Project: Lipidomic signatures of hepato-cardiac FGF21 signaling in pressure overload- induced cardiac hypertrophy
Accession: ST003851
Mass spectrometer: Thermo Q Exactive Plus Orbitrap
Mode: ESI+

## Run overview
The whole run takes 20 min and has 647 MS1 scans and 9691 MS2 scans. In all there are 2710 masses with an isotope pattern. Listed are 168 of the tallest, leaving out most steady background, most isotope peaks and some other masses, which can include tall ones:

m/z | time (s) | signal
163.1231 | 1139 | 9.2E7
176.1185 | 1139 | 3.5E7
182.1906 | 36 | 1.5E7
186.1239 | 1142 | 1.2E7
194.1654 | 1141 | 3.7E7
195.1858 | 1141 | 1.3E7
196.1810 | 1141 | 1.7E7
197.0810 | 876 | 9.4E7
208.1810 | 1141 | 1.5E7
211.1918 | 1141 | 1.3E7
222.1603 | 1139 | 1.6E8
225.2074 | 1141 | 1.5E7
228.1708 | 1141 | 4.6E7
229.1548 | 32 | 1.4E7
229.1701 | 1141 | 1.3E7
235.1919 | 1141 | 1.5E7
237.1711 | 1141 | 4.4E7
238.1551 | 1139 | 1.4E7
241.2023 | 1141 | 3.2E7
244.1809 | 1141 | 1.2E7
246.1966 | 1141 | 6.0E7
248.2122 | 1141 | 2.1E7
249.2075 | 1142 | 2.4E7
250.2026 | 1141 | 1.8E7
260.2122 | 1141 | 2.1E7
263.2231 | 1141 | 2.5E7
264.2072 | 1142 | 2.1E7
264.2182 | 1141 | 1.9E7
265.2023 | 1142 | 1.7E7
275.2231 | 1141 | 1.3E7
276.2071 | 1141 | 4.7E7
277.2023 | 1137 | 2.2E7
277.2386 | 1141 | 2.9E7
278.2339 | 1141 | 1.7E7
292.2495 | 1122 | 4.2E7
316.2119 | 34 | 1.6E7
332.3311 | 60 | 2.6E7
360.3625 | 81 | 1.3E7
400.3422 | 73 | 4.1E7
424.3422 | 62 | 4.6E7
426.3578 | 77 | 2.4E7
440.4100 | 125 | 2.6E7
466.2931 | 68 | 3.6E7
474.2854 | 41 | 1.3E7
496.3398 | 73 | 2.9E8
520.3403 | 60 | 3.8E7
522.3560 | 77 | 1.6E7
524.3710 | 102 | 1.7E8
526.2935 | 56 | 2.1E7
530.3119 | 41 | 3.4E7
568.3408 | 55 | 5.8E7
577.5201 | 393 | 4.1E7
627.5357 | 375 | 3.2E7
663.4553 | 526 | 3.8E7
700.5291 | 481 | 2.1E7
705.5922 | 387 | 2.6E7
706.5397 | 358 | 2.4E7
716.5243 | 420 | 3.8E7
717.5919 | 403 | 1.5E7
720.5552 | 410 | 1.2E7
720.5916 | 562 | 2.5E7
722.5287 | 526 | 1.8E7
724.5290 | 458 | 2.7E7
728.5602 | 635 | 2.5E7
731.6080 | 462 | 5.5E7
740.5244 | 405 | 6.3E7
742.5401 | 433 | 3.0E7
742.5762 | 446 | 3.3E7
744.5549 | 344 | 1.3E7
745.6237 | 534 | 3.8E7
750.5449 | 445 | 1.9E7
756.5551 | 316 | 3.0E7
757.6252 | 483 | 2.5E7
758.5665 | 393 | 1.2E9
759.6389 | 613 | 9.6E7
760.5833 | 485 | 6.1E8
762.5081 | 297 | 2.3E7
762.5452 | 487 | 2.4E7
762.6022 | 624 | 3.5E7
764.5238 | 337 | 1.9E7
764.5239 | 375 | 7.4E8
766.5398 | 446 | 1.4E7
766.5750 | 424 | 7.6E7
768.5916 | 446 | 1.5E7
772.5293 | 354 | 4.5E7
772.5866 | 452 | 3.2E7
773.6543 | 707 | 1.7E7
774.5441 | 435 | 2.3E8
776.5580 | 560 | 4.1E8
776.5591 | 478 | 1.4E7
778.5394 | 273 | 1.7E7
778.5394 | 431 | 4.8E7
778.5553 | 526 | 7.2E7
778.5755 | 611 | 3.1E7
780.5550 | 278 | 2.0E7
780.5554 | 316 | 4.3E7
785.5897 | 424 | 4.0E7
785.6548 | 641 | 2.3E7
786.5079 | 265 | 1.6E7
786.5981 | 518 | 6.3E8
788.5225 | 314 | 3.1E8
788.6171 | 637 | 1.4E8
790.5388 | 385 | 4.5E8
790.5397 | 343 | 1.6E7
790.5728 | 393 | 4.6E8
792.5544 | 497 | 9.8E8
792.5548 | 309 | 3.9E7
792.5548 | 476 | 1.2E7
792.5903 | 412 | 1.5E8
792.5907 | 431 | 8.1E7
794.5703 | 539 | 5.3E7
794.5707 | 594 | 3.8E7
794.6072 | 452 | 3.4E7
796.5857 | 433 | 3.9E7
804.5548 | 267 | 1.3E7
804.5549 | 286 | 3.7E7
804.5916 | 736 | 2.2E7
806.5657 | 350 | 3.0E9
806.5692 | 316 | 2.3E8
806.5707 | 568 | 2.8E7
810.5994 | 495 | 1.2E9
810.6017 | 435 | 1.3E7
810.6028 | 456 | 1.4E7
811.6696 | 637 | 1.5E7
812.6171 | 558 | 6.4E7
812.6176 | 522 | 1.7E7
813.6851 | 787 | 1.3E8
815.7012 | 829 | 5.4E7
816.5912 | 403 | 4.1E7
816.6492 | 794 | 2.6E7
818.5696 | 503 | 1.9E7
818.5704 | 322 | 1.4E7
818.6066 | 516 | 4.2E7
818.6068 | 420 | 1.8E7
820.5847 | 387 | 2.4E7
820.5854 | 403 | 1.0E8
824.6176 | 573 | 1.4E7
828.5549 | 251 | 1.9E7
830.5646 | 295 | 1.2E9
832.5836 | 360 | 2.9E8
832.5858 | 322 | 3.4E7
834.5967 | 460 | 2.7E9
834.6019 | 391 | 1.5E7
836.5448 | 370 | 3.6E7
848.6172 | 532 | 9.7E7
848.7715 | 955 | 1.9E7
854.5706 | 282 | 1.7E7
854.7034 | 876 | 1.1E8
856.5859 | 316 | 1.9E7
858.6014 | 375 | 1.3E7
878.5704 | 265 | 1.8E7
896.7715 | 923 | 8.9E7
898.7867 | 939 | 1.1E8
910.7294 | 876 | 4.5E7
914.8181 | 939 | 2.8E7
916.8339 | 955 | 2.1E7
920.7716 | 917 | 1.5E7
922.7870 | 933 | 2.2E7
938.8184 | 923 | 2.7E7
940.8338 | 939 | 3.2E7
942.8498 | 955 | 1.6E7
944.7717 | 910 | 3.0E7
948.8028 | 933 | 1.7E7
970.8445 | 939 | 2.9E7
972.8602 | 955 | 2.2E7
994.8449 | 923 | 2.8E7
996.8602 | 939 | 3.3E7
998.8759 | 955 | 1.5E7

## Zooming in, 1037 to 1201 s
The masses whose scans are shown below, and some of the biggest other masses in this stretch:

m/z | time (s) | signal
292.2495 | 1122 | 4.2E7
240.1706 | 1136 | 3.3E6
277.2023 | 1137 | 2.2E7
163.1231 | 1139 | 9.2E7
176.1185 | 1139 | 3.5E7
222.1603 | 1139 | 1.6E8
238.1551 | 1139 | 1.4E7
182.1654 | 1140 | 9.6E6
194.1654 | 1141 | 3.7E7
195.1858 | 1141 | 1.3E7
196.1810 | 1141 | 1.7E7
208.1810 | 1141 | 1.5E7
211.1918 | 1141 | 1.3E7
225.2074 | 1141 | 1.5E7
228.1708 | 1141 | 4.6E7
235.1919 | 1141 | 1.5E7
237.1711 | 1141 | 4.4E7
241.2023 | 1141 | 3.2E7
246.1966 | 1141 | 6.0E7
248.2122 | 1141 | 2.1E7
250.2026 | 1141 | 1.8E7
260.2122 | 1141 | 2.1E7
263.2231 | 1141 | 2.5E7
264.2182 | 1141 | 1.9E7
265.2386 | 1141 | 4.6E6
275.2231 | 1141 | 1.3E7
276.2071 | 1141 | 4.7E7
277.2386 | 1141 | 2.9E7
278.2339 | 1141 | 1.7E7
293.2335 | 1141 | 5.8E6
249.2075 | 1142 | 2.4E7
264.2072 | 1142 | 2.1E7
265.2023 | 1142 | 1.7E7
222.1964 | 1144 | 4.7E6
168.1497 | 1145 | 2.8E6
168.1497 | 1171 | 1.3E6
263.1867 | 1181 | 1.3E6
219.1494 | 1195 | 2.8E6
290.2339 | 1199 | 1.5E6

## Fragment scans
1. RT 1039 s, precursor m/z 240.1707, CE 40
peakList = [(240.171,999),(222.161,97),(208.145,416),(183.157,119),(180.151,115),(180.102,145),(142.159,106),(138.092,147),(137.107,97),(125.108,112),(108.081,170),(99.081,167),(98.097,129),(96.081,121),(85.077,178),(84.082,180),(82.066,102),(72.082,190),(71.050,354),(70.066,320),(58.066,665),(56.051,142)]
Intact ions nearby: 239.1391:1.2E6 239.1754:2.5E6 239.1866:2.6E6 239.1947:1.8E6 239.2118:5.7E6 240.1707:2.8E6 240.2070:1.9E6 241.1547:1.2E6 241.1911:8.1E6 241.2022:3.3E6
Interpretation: The ion is C12H22N3O2+. Another ion of the same compound would help confirm this. Estimated probability 0.91.
Annotated peaks: 56.051 = C3H6N+ | 58.066 = C3H8N+ | 70.066 = C4H8N+ | 71.050 = C4H7O+ | 72.082 = C4H10N+ | 82.066 = C5H8N+ | 84.082 = C5H10N+ | 85.077 = C4H9N2+ | 96.081 = C6H10N+ | 98.097 = C6H12N+ | 99.081 = C6H11O+ | 108.081 = C7H10N+ | 125.108 = C7H13N2+ | 137.107 = C8H13N2+ | 138.092 = C8H12NO+ | 142.159 = C9H20N+ | 180.151 = C10H18N3+ | 208.145 = C11H18N3O+ | 222.161 = C12H20N3O+ | 240.171 = C12H22N3O2+ precursor

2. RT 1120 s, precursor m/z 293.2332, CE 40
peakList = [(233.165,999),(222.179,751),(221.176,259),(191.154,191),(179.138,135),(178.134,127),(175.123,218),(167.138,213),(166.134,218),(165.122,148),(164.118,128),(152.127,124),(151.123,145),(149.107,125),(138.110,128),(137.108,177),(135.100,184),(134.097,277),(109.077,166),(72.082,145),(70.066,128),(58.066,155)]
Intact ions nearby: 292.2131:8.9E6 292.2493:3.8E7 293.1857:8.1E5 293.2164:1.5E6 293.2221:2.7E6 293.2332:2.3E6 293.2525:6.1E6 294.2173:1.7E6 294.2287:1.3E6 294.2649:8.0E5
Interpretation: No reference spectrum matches. Formula: undetermined. Fragments with one fitting formula: 166.134 C9H16N3+, 164.118 C9H14N3+, 151.123 C9H15N2+, 137.108 C8H13N2+, 109.077 C6H9N2+, 72.082 C4H10N+, 70.066 C4H8N+, 58.066 C3H8N+. The spectrum may be mixed.

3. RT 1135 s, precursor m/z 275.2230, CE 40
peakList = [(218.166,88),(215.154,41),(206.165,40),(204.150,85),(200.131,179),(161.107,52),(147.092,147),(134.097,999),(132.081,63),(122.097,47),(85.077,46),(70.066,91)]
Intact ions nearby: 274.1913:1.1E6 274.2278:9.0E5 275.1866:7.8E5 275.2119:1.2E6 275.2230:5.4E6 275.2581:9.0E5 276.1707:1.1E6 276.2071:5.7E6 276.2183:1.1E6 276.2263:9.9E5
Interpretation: Formula C16H26N4 ([M+H]+), rings plus double bonds: 6. No structure assigned.
Annotated peaks: 70.066 = C4H8N+ | 85.077 = C4H9N2+ | 132.081 = C9H10N+ | 147.092 = C9H11N2+ | 200.131 = C13H16N2+• | 204.150 = C12H18N3+ | 218.166 = C13H20N3+

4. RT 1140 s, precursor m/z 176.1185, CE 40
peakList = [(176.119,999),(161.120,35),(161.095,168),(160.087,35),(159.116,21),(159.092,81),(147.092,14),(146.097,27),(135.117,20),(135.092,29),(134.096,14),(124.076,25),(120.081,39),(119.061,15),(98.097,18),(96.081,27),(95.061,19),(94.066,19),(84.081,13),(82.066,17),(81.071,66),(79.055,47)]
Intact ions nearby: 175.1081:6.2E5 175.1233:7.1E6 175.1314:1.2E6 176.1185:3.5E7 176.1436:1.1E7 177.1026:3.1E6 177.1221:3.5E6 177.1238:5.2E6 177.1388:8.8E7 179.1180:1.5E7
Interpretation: Tentative composition C10H14N3+. Estimated probability 0.76.
Annotated peaks: 79.055 = C6H7+ | 81.071 = C6H9+ | 82.066 = C5H8N+ | 84.081 = C5H10N+ | 94.066 = C6H8N+ | 95.061 = C5H7N2+ | 96.081 = C6H10N+ | 98.097 = C6H12N+ | 119.061 = C7H7N2+ | 147.092 = C9H11N2+ | 159.092 = C10H11N2+ | 160.087 = C9H10N3+ | 161.095 = C9H11N3+• | 176.119 = C10H14N3+ precursor

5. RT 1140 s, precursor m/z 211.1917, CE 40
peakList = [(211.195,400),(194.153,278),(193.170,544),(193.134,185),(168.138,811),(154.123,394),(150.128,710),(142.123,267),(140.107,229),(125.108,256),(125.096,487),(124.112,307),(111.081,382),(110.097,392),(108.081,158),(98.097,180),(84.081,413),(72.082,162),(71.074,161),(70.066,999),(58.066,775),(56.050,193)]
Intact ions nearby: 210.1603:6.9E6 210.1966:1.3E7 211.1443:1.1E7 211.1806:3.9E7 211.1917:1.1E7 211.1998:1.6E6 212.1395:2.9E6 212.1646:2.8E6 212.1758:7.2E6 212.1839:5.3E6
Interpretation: The ion is C11H23N4+. Another ion of the same compound would help confirm this. Estimated probability 0.97.
Annotated peaks: 56.050 = C3H6N+ | 58.066 = C3H8N+ | 70.066 = C4H8N+ | 72.082 = C4H10N+ | 84.081 = C5H10N+ | 98.097 = C6H12N+ | 108.081 = C7H10N+ | 110.097 = C7H12N+ | 124.112 = C8H14N+ | 125.108 = C7H13N2+ | 150.128 = C10H16N+

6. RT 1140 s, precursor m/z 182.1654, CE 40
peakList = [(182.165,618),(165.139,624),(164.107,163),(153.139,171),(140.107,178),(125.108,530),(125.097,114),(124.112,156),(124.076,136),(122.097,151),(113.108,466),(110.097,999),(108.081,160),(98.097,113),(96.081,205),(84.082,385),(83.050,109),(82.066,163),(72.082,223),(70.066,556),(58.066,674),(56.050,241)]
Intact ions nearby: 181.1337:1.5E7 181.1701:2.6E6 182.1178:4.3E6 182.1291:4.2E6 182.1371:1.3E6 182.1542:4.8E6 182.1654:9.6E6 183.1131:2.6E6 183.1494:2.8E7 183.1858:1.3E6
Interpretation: The ion is C10H20N3+. Estimated probability 0.97.
Annotated peaks: 56.050 = C3H6N+ | 58.066 = C3H8N+ | 70.066 = C4H8N+ | 72.082 = C4H10N+ | 82.066 = C5H8N+ | 84.082 = C5H10N+ | 96.081 = C6H10N+ | 98.097 = C6H12N+ | 108.081 = C7H10N+ | 110.097 = C7H12N+ | 113.108 = C6H13N2+ | 124.112 = C8H14N+ | 125.108 = C7H13N2+ | 153.139 = C9H17N2+ | 165.139 = C10H17N2+ | 182.165 = C10H20N3+ precursor

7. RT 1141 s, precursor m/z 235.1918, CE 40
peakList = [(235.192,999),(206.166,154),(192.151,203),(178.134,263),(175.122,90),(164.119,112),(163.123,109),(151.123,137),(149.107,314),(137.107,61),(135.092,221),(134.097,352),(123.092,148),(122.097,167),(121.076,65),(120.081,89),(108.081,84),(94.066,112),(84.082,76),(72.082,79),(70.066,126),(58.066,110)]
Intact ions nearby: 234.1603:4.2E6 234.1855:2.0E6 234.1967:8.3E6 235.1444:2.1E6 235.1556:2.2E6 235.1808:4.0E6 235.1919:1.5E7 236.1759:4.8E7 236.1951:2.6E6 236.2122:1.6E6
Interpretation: The ion is C13H23N4+. Another ion of the same compound would help confirm this. Estimated probability 0.97.
Annotated peaks: 58.066 = C3H8N+ | 70.066 = C4H8N+ | 72.082 = C4H10N+ | 84.082 = C5H10N+ | 94.066 = C6H8N+ | 108.081 = C7H10N+ | 121.076 = C7H9N2+ | 123.092 = C7H11N2+ | 137.107 = C8H13N2+ | 149.107 = C9H13N2+ | 151.123 = C9H15N2+ | 163.123 = C10H15N2+ | 164.119 = C9H14N3+ | 178.134 = C10H16N3+ | 192.151 = C11H18N3+ | 206.166 = C12H20N3+ | 235.192 = C13H23N4+ precursor

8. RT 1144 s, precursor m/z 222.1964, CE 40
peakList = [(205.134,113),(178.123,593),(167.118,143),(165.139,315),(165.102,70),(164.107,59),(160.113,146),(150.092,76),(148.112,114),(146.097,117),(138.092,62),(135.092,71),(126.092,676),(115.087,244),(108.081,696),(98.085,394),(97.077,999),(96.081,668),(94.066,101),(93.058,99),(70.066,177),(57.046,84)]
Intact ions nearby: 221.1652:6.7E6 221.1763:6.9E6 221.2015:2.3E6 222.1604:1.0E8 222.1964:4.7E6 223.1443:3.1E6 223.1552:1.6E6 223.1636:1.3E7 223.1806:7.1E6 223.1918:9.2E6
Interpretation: The ion is C13H24N3+. Another ion of the same compound would help confirm this. Estimated probability 0.91.
Annotated peaks: 57.046 = C2H5N2+ | 70.066 = C4H8N+ | 94.066 = C6H8N+ | 96.081 = C6H10N+ | 97.077 = C5H9N2+ | 108.081 = C7H10N+ | 148.112 = C10H14N+ | 165.139 = C10H17N2+

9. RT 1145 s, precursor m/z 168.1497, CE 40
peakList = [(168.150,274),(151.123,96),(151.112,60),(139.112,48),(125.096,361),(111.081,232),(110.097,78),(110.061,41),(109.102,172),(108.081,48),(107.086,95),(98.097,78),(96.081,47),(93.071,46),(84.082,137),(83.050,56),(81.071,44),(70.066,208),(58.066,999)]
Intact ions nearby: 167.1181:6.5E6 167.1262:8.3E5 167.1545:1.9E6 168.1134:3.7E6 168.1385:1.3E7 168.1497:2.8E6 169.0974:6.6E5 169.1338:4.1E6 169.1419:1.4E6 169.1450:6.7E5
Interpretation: The ion is C9H18N3+. Estimated probability 0.93.
Annotated peaks: 58.066 = C3H8N+ | 70.066 = C4H8N+ | 81.071 = C6H9+ | 84.082 = C5H10N+ | 93.071 = C7H9+ | 96.081 = C6H10N+ | 98.097 = C6H12N+ | 107.086 = C8H11+ | 108.081 = C7H10N+ | 109.102 = C8H13+ | 110.097 = C7H12N+ | 151.123 = C9H15N2+ | 168.150 = C9H18N3+ precursor

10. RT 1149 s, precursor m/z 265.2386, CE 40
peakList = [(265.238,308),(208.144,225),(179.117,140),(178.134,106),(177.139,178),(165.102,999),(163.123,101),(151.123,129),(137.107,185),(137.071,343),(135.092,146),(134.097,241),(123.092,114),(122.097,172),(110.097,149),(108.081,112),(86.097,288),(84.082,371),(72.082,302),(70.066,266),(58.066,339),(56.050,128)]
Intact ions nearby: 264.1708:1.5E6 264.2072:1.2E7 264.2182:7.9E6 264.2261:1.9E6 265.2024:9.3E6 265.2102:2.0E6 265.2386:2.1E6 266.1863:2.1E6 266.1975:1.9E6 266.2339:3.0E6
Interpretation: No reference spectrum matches. Formula: undetermined. Fragments with one fitting formula: 151.123 C9H15N2+, 137.107 C8H13N2+, 123.092 C7H11N2+, 110.097 C7H12N+, 108.081 C7H10N+, 86.097 C5H12N+, 84.082 C5H10N+, 72.082 C4H10N+, 70.066 C4H8N+, 58.066 C3H8N+, 56.050 C3H6N+. The spectrum may be mixed.

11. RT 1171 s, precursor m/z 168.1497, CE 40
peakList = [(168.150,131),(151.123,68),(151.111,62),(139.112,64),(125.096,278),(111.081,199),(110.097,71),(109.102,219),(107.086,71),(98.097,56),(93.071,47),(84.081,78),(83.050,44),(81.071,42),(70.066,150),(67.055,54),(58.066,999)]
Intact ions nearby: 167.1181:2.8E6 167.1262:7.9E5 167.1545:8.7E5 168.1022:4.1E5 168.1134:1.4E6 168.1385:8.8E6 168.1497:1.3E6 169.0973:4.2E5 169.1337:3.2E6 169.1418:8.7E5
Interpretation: The ion is C9H18N3+. Estimated probability 0.93.
Annotated peaks: 58.066 = C3H8N+ | 67.055 = C5H7+ | 70.066 = C4H8N+ | 81.071 = C6H9+ | 84.081 = C5H10N+ | 93.071 = C7H9+ | 98.097 = C6H12N+ | 107.086 = C8H11+ | 109.102 = C8H13+ | 110.097 = C7H12N+ | 151.123 = C9H15N2+ | 168.150 = C9H18N3+ precursor

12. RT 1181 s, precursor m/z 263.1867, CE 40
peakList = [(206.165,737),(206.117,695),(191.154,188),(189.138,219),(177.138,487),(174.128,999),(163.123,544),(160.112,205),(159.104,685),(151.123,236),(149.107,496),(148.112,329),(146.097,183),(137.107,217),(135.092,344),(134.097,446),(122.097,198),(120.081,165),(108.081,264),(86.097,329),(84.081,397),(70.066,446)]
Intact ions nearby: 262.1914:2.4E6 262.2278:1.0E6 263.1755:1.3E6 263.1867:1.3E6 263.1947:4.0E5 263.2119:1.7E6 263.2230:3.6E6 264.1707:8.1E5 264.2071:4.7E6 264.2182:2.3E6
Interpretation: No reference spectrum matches. Formula: undetermined. Fragments with one fitting formula: 174.128 C12H16N+, 151.123 C9H15N2+, 149.107 C9H13N2+, 148.112 C10H14N+, 146.097 C10H12N+, 137.107 C8H13N2+, 108.081 C7H10N+, 86.097 C5H12N+, 84.081 C5H10N+, 70.066 C4H8N+. The spectrum may be mixed.

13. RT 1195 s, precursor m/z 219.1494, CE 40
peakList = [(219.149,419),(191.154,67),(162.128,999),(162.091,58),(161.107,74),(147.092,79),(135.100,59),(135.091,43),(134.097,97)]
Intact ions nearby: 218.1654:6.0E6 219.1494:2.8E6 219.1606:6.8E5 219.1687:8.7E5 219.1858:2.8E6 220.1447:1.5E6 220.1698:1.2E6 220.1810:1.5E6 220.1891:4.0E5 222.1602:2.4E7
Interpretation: The ion is C13H19N2O+. Another ion of the same compound would help confirm this. Estimated probability 0.93.
Annotated peaks: 147.092 = C9H11N2+ | 161.107 = C10H13N2+ | 162.128 = C11H16N+ | 191.154 = C12H19N2+ | 219.149 = C13H19N2O+ precursor

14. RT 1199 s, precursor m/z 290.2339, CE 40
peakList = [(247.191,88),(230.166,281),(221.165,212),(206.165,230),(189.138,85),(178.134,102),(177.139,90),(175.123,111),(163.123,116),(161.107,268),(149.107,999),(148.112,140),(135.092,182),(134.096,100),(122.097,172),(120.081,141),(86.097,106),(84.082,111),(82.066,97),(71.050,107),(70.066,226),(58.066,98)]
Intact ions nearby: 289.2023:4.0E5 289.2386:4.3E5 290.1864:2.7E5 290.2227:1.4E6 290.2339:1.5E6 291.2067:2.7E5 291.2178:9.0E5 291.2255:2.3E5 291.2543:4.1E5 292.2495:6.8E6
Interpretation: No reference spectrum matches. Ranked ion formulas (unconfirmed): C16H28N5+ 0.22. Fragments with one fitting formula: 163.123 C10H15N2+, 161.107 C10H13N2+, 149.107 C9H13N2+, 86.097 C5H12N+, 84.082 C5H10N+, 82.066 C5H8N+, 71.050 C4H7O+, 70.066 C4H8N+, 58.066 C3H8N+. The spectrum may be mixed.

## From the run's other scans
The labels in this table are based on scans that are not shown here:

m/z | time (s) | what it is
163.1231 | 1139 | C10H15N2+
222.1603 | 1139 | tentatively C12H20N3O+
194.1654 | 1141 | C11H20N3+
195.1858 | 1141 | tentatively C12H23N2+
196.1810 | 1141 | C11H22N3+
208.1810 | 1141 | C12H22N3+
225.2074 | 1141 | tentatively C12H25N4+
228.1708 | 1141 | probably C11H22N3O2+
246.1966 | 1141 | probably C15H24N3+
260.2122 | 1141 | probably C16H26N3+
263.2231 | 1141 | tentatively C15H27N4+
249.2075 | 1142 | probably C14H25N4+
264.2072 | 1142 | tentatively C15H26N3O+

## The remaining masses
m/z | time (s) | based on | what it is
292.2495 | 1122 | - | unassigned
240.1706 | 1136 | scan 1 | probably C12H22N3O2+
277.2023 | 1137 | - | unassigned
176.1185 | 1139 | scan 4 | tentatively C10H14N3+
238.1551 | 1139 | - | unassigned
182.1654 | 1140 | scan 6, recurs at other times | C10H20N3+ (perhaps background, or a peak's tail)
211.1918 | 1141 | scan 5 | probably C11H23N4+
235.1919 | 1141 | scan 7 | probably C13H23N4+
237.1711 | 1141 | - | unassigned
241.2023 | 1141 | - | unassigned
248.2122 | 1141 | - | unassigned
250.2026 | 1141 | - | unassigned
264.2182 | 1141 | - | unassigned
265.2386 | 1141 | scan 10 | unassigned
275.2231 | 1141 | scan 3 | probably C16H26N4 [M+H]+
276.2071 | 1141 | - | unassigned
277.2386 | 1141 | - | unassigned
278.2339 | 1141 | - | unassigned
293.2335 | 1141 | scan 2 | unassigned
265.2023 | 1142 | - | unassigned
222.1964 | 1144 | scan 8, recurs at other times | probably C13H24N3+ (perhaps background, or a peak's tail)
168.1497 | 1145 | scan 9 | C9H18N3+
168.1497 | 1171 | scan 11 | C9H18N3+
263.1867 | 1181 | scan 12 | unassigned
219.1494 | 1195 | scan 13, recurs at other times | probably C13H19N2O+ (perhaps background, or a peak's tail)
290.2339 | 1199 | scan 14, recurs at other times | unassigned (perhaps background, or a peak's tail)